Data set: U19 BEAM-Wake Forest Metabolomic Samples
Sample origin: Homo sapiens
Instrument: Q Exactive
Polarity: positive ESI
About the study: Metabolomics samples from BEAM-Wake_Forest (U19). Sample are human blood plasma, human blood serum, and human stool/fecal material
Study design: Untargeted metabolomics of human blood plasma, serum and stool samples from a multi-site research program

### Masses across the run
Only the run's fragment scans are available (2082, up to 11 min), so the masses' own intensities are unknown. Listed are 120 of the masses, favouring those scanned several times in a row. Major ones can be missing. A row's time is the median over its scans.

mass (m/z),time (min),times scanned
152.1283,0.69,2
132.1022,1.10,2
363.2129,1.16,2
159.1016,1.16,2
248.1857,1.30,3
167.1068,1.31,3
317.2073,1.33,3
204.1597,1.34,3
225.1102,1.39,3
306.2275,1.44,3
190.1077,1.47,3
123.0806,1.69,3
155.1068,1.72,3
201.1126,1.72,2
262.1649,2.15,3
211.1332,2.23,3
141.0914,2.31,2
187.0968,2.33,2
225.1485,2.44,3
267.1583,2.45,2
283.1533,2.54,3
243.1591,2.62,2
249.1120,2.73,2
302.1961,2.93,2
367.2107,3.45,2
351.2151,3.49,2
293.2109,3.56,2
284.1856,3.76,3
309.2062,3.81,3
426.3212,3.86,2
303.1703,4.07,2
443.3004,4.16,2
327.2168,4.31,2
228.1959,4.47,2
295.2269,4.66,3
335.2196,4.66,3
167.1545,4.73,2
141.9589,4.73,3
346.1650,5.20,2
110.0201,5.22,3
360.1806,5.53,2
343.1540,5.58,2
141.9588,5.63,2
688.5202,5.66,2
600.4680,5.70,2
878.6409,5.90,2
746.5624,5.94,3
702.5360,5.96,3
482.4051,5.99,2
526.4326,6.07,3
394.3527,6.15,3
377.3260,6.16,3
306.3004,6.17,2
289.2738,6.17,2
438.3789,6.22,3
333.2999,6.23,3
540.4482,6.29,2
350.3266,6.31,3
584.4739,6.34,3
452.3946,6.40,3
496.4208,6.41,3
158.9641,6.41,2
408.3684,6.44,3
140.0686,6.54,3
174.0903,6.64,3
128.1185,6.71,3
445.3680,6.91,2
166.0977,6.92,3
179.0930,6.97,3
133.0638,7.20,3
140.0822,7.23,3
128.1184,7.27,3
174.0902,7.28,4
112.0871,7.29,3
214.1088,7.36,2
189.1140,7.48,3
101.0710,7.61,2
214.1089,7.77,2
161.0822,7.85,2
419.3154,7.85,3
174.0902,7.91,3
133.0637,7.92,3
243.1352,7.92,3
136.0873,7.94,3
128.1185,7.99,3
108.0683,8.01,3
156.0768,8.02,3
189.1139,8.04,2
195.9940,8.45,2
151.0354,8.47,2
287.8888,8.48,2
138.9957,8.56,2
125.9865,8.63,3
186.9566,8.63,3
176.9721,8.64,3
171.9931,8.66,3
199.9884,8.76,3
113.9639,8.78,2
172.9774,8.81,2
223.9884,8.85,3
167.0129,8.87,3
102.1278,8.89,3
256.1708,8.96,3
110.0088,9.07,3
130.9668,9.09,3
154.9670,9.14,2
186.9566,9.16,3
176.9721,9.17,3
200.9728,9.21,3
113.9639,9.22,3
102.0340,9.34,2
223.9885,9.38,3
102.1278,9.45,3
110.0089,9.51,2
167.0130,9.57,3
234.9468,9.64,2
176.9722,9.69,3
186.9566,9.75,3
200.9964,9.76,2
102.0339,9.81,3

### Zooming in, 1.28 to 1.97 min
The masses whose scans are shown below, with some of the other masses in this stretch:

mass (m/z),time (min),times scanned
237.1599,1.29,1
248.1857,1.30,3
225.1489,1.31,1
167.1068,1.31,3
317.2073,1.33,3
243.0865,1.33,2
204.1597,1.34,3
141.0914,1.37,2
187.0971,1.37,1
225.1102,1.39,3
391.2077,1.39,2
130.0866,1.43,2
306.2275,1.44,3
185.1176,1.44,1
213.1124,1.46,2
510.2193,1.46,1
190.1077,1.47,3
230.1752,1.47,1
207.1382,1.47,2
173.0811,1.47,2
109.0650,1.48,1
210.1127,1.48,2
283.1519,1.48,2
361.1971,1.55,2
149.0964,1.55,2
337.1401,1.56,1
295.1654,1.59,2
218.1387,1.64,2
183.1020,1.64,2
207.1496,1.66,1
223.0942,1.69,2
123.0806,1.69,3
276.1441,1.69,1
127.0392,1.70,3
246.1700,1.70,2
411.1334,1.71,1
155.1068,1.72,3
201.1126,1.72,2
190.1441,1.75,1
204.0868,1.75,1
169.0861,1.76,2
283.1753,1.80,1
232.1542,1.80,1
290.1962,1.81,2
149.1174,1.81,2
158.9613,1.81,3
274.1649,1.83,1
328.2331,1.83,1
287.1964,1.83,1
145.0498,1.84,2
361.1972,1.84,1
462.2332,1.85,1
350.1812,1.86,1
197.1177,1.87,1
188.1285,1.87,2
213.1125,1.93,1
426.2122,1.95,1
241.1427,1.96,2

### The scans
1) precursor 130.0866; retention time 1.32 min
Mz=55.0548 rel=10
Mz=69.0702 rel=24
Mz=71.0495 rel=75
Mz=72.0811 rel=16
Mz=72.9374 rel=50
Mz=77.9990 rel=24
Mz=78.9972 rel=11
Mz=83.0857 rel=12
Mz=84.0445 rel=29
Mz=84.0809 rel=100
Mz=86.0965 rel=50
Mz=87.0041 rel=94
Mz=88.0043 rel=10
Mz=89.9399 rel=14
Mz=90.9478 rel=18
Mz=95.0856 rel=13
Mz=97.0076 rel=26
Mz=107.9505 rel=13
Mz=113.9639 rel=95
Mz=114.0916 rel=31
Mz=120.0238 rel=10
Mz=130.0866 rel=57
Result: Likely formula C6H11NO2 ([M+H]+, ion C6H12NO2+).

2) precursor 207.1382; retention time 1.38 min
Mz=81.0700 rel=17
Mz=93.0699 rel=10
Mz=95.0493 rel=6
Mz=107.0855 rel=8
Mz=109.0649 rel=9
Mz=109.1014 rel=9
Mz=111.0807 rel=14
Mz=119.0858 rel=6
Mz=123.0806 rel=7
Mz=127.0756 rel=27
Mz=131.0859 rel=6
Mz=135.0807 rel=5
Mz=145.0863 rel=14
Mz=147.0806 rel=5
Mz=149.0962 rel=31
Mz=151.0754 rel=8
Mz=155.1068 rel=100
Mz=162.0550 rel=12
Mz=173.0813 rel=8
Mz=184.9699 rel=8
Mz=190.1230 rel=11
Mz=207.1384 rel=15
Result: Likely formula C13H18O2 ([M+H]+, ion C13H19O2+). Confidence 0.89.
Peak formulas, by exact mass:
81.0700 C6H9+
93.0699 C7H9+
95.0493 C6H7O+
107.0855 C8H11+
109.0649 C7H9O+
109.1014 C8H13+
111.0807 C7H11O+
119.0858 C9H11+
123.0806 C8H11O+
127.0756 C7H11O2+
131.0859 C10H11+
135.0807 C9H11O+
147.0806 C10H11O+
149.0962 C10H13O+
151.0754 C9H11O2+
155.1068 C9H15O2+
207.1384 C13H19O2+ (precursor)

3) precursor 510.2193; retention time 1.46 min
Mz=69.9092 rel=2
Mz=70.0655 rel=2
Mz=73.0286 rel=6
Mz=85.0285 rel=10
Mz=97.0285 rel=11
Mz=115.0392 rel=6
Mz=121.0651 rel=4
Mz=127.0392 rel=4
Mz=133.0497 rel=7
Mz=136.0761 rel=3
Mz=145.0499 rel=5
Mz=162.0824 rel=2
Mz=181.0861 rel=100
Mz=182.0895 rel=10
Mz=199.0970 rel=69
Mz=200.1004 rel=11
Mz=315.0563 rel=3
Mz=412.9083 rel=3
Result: Likely formula C21H32O13 ([M+NH4]+, ion C21H36NO13+). Confidence 0.95.
Peak formulas, by exact mass:
73.0286 C3H5O2+
85.0285 C4H5O2+
97.0285 C5H5O2+
115.0392 C5H7O3+
121.0651 C8H9O+
127.0392 C6H7O3+
133.0497 C5H9O4+
145.0499 C6H9O4+
181.0861 C10H13O3+
199.0970 C10H15O4+

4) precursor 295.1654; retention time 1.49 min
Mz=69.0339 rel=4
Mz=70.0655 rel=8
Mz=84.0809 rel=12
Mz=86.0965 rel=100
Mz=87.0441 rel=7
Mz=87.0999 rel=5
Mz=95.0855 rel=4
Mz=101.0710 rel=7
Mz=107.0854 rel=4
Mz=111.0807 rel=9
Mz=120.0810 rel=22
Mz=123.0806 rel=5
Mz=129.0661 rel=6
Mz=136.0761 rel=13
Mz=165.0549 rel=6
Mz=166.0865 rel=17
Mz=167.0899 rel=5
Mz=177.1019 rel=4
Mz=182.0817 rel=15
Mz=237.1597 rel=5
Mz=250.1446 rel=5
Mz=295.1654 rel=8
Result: [M+H]+ of C15H22N2O4; probably H-Leu-Tyr-OH, CC(C)CC(N)C(=O)NC(Cc1ccc(O)cc1)C(=O)O or a near isomer. Confidence 0.77. Class: Carboxylic acids and derivatives.
Ranked candidates for C15H22N2O4 [M+H]+:
H-Leu-Tyr-OH, CC(C)CC(N)C(=O)NC(Cc1ccc(O)cc1)C(=O)O, p=32%
Ile-Tyr, CCC(C)C(N)C(=O)NC(Cc1ccc(O)cc1)C(=O)O, p=11%
other, p=57%
Peak formulas, by exact mass:
69.0339 C4H5O+
70.0655 C4H8N+
84.0809 C5H10N+
86.0965 C5H12N+
87.0441 C4H7O2+
95.0855 C7H11+
101.0710 C4H9N2O+
107.0854 C8H11+
111.0807 C7H11O+
120.0810 C8H10N+
123.0806 C8H11O+
129.0661 C5H9N2O2+
136.0761 C8H10NO+
165.0549 C9H9O3+
166.0865 C9H12NO2+
177.1019 C10H13N2O+
182.0817 C9H12NO3+
237.1597 C13H21N2O2+
250.1446 C14H20NO3+
295.1654 C15H23N2O4+ (precursor)

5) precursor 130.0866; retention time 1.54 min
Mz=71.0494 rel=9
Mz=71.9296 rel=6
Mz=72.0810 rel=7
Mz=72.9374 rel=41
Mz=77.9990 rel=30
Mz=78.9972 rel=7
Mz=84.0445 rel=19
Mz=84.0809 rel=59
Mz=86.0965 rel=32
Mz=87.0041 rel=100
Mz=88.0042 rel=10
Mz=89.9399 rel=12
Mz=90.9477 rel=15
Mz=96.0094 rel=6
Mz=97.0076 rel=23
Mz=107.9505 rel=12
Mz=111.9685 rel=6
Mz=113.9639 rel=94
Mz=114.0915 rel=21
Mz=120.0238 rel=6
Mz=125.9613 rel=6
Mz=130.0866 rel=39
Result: Likely formula C6H11NO2 ([M+H]+, ion C6H12NO2+). Much of the strong signal is not assigned to this ion.

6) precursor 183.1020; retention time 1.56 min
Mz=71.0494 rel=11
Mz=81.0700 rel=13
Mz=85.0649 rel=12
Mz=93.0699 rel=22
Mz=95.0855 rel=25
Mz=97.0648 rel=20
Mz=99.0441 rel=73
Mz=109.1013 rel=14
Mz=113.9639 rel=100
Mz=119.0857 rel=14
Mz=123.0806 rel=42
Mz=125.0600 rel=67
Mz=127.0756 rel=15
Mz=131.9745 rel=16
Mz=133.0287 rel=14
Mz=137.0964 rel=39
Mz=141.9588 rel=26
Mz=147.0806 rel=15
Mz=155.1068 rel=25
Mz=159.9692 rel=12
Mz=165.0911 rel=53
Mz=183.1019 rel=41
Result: Likely formula C10H14O3 ([M+H]+, ion C10H15O3+). Confidence 0.85.
Peak formulas, by exact mass:
71.0494 C4H7O+
81.0700 C6H9+
85.0649 C5H9O+
93.0699 C7H9+
95.0855 C7H11+
97.0648 C6H9O+
99.0441 C5H7O2+
109.1013 C8H13+
119.0857 C9H11+
123.0806 C8H11O+
125.0600 C7H9O2+
127.0756 C7H11O2+
137.0964 C9H13O+
147.0806 C10H11O+
155.1068 C9H15O2+
165.0911 C10H13O2+
183.1019 C10H15O3+ (precursor)

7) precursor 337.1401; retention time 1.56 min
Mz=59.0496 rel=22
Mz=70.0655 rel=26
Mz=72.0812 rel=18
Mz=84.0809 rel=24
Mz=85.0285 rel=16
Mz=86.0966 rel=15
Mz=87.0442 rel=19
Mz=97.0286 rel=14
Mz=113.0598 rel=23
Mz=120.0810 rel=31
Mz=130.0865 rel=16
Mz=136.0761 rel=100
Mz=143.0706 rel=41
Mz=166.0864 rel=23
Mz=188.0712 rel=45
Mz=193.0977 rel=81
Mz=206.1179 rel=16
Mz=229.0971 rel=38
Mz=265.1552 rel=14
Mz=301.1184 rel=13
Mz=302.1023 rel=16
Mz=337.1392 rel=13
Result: Ion formula probably C16H21N2O6+. This ion alone may not settle the call. Confidence 0.67.
Peak formulas, by exact mass:
59.0496 C3H7O+
70.0655 C4H8N+
72.0812 C4H10N+
84.0809 C5H10N+
85.0285 C4H5O2+
86.0966 C5H12N+
87.0442 C4H7O2+
97.0286 C5H5O2+
113.0598 C6H9O2+
120.0810 C8H10N+
130.0865 C6H12NO2+
136.0761 C8H10NO+
143.0706 C7H11O3+
166.0864 C9H12NO2+
188.0712 C11H10NO2+
193.0977 C10H13N2O2+
206.1179 C12H16NO2+
229.0971 C13H13N2O2+
265.1552 C14H21N2O3+
301.1184 C16H17N2O4+
302.1023 C16H16NO5+
337.1392 C16H21N2O6+ (precursor)

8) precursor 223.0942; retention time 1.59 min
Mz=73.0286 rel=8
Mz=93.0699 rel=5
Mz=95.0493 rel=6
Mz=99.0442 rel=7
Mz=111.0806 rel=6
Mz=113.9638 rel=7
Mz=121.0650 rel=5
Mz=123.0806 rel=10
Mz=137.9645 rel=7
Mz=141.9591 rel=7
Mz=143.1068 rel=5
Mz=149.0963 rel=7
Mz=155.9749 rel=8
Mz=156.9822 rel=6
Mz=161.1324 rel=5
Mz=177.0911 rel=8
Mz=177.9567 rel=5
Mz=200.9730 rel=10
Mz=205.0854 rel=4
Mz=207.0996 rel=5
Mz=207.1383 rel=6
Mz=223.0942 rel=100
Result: Ion formula probably C10H16NaO4+. Confidence 0.59.
Peak formulas, by exact mass:
73.0286 C3H5O2+
93.0699 C7H9+
95.0493 C6H7O+
99.0442 C5H7O2+
111.0806 C7H11O+
121.0650 C8H9O+
123.0806 C8H11O+
143.1068 C8H15O2+
149.0963 C10H13O+
223.0942 C10H16NaO4+ (precursor)

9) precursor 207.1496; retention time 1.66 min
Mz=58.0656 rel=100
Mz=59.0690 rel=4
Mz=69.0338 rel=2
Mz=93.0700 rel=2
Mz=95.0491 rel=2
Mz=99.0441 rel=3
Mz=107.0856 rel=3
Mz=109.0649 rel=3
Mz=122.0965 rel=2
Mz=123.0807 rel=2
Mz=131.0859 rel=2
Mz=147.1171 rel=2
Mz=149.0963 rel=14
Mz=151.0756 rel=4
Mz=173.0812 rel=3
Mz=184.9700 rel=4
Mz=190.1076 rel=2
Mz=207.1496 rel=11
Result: Likely formula C12H18N2O ([M+H]+, ion C12H19N2O+). Confidence 0.99.
Peak formulas, by exact mass:
58.0656 C3H8N+
149.0963 C10H13O+
207.1496 C12H19N2O+ (precursor)

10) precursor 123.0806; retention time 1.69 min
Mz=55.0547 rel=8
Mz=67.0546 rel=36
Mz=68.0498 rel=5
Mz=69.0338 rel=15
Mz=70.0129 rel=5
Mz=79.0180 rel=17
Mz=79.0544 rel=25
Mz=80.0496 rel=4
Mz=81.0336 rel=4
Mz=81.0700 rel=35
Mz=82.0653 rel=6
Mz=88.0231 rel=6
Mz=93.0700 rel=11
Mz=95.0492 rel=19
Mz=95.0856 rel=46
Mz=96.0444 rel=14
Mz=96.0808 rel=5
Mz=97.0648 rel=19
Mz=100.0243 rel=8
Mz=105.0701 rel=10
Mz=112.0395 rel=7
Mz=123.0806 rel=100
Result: Likely formula C8H10O ([M+H]+, ion C8H11O+). Confidence 0.83.
Peak formulas, by exact mass:
55.0547 C4H7+
67.0546 C5H7+
69.0338 C4H5O+
79.0180 C5H3O+
79.0544 C6H7+
81.0336 C5H5O+
81.0700 C6H9+
93.0700 C7H9+
95.0492 C6H7O+
95.0856 C7H11+
97.0648 C6H9O+
105.0701 C8H9+
123.0806 C8H11O+ (precursor)

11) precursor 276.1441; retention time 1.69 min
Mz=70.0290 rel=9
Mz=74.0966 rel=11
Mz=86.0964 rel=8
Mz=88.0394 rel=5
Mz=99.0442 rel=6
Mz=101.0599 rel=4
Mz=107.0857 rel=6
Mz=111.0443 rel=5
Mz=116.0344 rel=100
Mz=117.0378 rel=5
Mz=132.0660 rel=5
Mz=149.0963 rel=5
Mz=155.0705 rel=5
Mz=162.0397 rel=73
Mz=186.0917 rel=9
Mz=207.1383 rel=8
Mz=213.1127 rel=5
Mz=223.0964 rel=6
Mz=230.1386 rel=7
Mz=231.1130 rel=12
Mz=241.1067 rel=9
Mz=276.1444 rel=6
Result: Likely formula C12H21NO6 ([M+H]+, ion C12H22NO6+). Confidence 0.83. Class: Carboxylic acids and derivatives. This scan alone may not settle the call.
Peak formulas, by exact mass:
70.0290 C3H4NO+
74.0966 C4H12N+
86.0964 C5H12N+
88.0394 C3H6NO2+
99.0442 C5H7O2+
101.0599 C5H9O2+
107.0857 C8H11+
111.0443 C6H7O2+
116.0344 C4H6NO3+
132.0660 C5H10NO3+
149.0963 C10H13O+
155.0705 C8H11O3+
162.0397 C5H8NO5+
186.0917 C12H12NO+
213.1127 C11H17O4+
223.0964 C12H15O4+
230.1386 C11H20NO4+
241.1067 C12H17O5+
276.1444 C12H22NO6+ (precursor)

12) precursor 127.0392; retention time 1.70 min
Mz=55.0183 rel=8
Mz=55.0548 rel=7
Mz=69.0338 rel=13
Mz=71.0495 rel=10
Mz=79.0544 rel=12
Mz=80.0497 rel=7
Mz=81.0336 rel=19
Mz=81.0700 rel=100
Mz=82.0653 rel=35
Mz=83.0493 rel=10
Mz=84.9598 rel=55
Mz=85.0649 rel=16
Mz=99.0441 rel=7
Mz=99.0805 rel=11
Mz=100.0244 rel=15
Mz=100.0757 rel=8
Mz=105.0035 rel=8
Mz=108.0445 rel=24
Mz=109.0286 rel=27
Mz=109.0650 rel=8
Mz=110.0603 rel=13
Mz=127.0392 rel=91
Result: Ion formula probably C6H7O3+. This scan alone may not settle the call. Much of the strong signal is not assigned to this ion.

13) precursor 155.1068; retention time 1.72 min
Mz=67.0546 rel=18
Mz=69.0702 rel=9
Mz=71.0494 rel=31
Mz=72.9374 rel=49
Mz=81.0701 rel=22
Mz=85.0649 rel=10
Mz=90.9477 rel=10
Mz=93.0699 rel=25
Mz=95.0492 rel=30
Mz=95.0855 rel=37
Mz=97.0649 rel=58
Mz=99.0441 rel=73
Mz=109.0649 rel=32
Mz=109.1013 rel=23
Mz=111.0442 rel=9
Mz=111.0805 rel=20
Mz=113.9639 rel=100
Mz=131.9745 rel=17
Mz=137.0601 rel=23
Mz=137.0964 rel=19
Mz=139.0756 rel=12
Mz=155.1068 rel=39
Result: Likely formula C9H14O2 ([M+H]+, ion C9H15O2+). Confidence 0.84.
Peak formulas, by exact mass:
67.0546 C5H7+
69.0702 C5H9+
71.0494 C4H7O+
81.0701 C6H9+
85.0649 C5H9O+
93.0699 C7H9+
95.0492 C6H7O+
95.0855 C7H11+
97.0649 C6H9O+
99.0441 C5H7O2+
109.0649 C7H9O+
109.1013 C8H13+
111.0442 C6H7O2+
111.0805 C7H11O+
137.0964 C9H13O+
139.0756 C8H11O2+
155.1068 C9H15O2+ (precursor)

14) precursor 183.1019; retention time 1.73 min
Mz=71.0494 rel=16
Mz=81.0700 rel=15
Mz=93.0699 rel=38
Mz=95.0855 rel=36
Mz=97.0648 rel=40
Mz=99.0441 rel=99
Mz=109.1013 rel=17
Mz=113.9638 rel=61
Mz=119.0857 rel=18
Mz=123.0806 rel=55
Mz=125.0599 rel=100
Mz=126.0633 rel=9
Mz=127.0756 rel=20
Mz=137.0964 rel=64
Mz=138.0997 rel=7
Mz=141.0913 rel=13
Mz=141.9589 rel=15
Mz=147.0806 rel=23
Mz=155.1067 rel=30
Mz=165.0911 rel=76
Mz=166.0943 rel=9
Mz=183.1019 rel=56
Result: Likely formula C10H14O3 ([M+H]+, ion C10H15O3+). Confidence 0.87.
Peak formulas, by exact mass:
71.0494 C4H7O+
81.0700 C6H9+
93.0699 C7H9+
95.0855 C7H11+
97.0648 C6H9O+
99.0441 C5H7O2+
109.1013 C8H13+
119.0857 C9H11+
123.0806 C8H11O+
125.0599 C7H9O2+
127.0756 C7H11O2+
137.0964 C9H13O+
141.0913 C8H13O2+
147.0806 C10H11O+
155.1067 C9H15O2+
165.0911 C10H13O2+
183.1019 C10H15O3+ (precursor)

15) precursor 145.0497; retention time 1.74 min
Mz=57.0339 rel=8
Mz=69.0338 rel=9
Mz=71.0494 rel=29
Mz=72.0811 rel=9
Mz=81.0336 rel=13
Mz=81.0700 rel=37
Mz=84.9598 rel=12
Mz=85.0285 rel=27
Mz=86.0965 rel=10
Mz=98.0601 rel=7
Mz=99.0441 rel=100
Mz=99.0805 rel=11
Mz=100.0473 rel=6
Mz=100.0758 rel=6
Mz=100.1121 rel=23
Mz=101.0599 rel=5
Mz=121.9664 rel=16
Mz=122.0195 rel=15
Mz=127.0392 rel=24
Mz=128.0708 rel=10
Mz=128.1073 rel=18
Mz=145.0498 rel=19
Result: Losses from the precursor: H2O to 127.0392, CH2O2 to 99.0441, C2H4O2 to 85.0285, C2H2O3 to 71.0494. Fragments with one fitting formula: 127.0392 C6H7O3+, 101.0599 C5H9O2+, 99.0441 C5H7O2+, 85.0285 C4H5O2+, 81.0336 C5H5O+, 71.0494 C4H7O+, 69.0338 C4H5O+, 57.0339 C3H5O+. Formula: undetermined. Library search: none.

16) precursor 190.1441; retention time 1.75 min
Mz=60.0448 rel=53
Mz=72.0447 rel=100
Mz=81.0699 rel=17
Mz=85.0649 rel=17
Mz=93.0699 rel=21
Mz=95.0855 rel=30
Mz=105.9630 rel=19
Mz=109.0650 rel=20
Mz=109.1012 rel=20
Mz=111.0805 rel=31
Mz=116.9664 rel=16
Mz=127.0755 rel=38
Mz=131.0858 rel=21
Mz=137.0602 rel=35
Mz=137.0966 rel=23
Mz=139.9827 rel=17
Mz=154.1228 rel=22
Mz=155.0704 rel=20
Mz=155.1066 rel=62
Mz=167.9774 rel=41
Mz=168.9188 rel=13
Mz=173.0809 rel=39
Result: Ion formula probably C9H20NO3+. Confidence 0.85.
Peak formulas, by exact mass:
81.0699 C6H9+
85.0649 C5H9O+
93.0699 C7H9+
95.0855 C7H11+
109.0650 C7H9O+
109.1012 C8H13+
111.0805 C7H11O+
127.0755 C7H11O2+
137.0966 C9H13O+
154.1228 C9H16NO+
155.1066 C9H15O2+

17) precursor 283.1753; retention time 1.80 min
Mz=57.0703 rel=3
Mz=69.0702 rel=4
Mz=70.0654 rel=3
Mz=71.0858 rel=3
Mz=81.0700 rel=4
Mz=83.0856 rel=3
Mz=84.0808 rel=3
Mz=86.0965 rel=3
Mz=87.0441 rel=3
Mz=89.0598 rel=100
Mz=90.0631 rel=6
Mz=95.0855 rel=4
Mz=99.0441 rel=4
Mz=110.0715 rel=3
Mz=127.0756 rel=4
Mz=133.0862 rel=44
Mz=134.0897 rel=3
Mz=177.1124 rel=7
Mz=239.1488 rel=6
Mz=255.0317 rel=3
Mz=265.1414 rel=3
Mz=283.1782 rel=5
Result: Ion formula C12H27O7+; adduct and structure open. Confidence 1.00. Class: Organooxygen compounds.
Peak formulas, by exact mass:
89.0598 C4H9O2+
99.0441 C5H7O2+
133.0862 C6H13O3+
177.1124 C8H17O4+
239.1488 C10H23O6+
283.1782 C12H27O7+ (precursor)

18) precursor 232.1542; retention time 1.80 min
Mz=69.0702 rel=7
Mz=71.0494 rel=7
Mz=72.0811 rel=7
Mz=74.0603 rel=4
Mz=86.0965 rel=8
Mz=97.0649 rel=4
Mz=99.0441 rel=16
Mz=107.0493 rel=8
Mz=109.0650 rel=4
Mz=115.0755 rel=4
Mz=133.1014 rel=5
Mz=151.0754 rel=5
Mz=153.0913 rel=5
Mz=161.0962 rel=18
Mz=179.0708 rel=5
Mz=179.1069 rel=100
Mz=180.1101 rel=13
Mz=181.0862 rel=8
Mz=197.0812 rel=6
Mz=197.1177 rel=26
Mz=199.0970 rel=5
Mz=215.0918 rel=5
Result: Likely formula C11H18O4 ([M+NH4]+, ion C11H22NO4+). Confidence 0.95.
Peak formulas, by exact mass:
69.0702 C5H9+
71.0494 C4H7O+
97.0649 C6H9O+
99.0441 C5H7O2+
107.0493 C7H7O+
109.0650 C7H9O+
115.0755 C6H11O2+
133.1014 C10H13+
151.0754 C9H11O2+
153.0913 C9H13O2+
161.0962 C11H13O+
179.1069 C11H15O2+
197.1177 C11H17O3+

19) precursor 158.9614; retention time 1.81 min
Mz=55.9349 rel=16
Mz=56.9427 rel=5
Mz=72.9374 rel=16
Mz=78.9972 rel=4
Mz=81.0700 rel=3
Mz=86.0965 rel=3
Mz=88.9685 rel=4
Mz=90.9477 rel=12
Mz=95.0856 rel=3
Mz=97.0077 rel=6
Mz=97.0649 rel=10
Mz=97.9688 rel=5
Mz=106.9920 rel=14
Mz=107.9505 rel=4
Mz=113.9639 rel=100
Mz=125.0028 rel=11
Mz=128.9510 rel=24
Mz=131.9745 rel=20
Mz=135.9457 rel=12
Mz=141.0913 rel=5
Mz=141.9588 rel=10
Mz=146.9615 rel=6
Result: Reads as salt cluster ion. Confidence 0.80.

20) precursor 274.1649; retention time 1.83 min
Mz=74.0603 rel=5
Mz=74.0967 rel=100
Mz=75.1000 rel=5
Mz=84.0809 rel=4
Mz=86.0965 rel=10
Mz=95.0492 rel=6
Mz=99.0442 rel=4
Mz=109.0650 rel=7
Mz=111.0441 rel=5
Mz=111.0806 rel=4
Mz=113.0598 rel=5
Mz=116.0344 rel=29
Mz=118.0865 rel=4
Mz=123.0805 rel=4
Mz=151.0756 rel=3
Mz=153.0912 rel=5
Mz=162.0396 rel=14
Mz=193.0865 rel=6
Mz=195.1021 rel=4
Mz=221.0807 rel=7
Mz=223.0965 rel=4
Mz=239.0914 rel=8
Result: Ion formula C13H24NO5+; adduct and structure open. Confidence 0.94.
Peak formulas, by exact mass:
74.0603 C3H8NO+
74.0967 C4H12N+
84.0809 C5H10N+
86.0965 C5H12N+
95.0492 C6H7O+
109.0650 C7H9O+
111.0441 C6H7O2+
111.0806 C7H11O+
113.0598 C6H9O2+
116.0344 C4H6NO3+
153.0912 C9H13O2+
162.0396 C5H8NO5+
193.0865 C11H13O3+

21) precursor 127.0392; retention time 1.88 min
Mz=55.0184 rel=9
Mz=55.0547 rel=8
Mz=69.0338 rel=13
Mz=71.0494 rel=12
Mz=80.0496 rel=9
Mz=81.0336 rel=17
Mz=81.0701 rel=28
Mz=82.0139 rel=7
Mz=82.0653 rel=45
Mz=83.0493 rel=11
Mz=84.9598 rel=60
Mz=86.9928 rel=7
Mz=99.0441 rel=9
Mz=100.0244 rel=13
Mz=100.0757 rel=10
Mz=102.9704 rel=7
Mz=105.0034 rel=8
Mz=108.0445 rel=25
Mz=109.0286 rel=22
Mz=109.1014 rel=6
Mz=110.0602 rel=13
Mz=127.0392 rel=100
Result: Ion formula probably C6H7O3+. This scan alone may not settle the call.

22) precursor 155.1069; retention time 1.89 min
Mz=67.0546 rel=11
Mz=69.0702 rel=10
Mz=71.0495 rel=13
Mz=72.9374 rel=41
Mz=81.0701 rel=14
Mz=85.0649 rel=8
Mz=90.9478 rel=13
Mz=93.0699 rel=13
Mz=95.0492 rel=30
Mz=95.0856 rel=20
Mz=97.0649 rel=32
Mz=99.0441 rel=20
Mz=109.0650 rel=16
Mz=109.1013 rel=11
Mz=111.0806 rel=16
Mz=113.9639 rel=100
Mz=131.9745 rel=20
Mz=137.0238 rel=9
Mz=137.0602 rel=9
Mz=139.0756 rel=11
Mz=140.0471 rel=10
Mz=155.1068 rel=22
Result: Likely formula C9H14O2 ([M+H]+, ion C9H15O2+). Confidence 0.86.
Peak formulas, by exact mass:
67.0546 C5H7+
69.0702 C5H9+
71.0495 C4H7O+
81.0701 C6H9+
85.0649 C5H9O+
93.0699 C7H9+
95.0492 C6H7O+
95.0856 C7H11+
97.0649 C6H9O+
99.0441 C5H7O2+
109.0650 C7H9O+
109.1013 C8H13+
111.0806 C7H11O+
139.0756 C8H11O2+
155.1068 C9H15O2+ (precursor)

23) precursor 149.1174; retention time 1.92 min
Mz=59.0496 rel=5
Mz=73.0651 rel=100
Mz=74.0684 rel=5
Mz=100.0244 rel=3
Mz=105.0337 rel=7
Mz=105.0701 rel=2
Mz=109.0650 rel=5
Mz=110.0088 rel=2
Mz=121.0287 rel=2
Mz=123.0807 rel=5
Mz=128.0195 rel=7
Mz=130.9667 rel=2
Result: Likely formula C7H16O3 ([M+H]+, ion C7H17O3+). Confidence 0.97. Class: Organooxygen compounds.
Peak formulas, by exact mass:
59.0496 C3H7O+
73.0651 C4H9O+

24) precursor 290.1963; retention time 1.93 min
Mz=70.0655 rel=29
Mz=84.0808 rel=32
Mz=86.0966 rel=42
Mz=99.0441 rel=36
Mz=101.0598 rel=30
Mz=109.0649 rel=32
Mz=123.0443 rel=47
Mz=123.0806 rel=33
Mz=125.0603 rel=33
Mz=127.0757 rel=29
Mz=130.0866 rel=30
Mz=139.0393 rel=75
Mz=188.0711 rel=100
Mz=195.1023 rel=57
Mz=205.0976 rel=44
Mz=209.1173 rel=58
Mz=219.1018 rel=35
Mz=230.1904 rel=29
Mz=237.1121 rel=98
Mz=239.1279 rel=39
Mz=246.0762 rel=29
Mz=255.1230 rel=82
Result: Ion formula probably C14H28NO5+. This scan alone may not settle the call. Confidence 0.83.
Peak formulas, by exact mass:
70.0655 C4H8N+
84.0808 C5H10N+
86.0966 C5H12N+
99.0441 C5H7O2+
101.0598 C5H9O2+
109.0649 C7H9O+
123.0443 C7H7O2+
123.0806 C8H11O+
125.0603 C7H9O2+
127.0757 C7H11O2+
130.0866 C6H12NO2+
139.0393 C7H7O3+
195.1023 C11H15O3+
209.1173 C12H17O3+

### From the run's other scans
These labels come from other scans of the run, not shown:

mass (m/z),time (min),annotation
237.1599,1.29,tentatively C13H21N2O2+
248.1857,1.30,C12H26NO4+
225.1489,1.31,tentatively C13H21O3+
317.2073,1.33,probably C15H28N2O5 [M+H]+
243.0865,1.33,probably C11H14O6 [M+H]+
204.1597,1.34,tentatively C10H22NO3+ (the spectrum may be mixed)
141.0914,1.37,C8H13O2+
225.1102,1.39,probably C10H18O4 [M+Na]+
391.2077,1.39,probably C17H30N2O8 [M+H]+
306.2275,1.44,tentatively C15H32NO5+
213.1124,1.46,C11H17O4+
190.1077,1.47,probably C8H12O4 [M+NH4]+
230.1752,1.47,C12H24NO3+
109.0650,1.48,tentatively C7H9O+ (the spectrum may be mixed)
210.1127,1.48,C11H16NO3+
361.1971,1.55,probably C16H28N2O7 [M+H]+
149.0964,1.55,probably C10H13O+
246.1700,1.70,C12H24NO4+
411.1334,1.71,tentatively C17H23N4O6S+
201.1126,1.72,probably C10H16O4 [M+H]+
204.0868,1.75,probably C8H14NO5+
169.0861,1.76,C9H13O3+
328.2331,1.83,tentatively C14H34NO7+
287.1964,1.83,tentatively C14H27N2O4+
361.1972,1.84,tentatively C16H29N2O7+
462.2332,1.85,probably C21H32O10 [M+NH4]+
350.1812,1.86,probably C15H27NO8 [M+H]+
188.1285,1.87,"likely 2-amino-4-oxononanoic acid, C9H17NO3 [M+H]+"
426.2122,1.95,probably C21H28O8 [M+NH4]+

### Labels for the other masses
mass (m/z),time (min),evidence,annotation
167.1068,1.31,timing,probably [M+H-2H2O]+ of the molecule that gives 225.1102 (C10H18O4)
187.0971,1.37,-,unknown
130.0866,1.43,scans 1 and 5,probably C6H11NO2 [M+H]+
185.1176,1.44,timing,probably [M+H-H2O]+ of the molecule that gives 225.1102 (C10H18O4)
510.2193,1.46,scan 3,probably C21H32O13 [M+NH4]+
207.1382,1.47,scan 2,probably C13H18O2 [M+H]+
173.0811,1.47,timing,probably [M+H]+ of the molecule that gives 190.1077 (C8H12O4)
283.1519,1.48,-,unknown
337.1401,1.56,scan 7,tentatively C16H21N2O6+
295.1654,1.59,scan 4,"likely H-Leu-Tyr-OH or an isomer, C15H22N2O4 [M+H]+"
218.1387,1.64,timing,probably [M+NH4]+ of the molecule that gives 201.1126 (C10H16O4)
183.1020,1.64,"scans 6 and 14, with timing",probably [M+H-H2O]+ of the molecule that gives 201.1126 (C10H16O4)
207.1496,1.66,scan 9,probably C12H18N2O [M+H]+
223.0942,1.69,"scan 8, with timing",probably [M+Na]+ of the molecule that gives 201.1126 (C10H16O4)
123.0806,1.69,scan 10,probably C8H10O [M+H]+
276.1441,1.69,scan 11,probably C12H21NO6 [M+H]+
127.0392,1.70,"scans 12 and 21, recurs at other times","tentatively C6H7O3+ (the spectrum may be mixed) (perhaps background, or a peak's tail)"
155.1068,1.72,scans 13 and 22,probably C9H14O2 [M+H]+
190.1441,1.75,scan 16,tentatively C9H20NO3+
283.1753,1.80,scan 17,C12H27O7+
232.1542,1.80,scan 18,probably C11H18O4 [M+NH4]+
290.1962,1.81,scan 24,tentatively C14H28NO5+
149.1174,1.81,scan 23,probably C7H16O3 [M+H]+
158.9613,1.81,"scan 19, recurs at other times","probably a salt cluster ion (perhaps background, or a peak's tail)"
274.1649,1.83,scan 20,C13H24NO5+
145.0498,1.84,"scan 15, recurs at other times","unknown (perhaps background, or a peak's tail)"
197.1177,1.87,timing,probably [M+H-H2O]+ of the molecule that gives 232.1542 (C11H18O4)
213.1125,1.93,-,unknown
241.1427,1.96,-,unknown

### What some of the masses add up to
- At 1.39 min, 3 masses probably come from one molecule, C10H18O4: 225.1102 [M+Na]+, 185.1176 [M+H-H2O]+ and 167.1068 [M+H-2H2O]+.
- At 1.47 min, 2 masses probably come from one molecule, C8H12O4: 190.1077 [M+NH4]+ and 173.0811 [M+H]+.
- At 1.72 min, 4 masses probably come from one molecule, C10H16O4: 201.1126 [M+H]+, 223.0942 [M+Na]+, 218.1387 [M+NH4]+ and 183.1020 [M+H-H2O]+.
- At 1.80 min, 2 masses probably come from one molecule, C11H18O4: 232.1542 [M+NH4]+ and 197.1177 [M+H-H2O]+.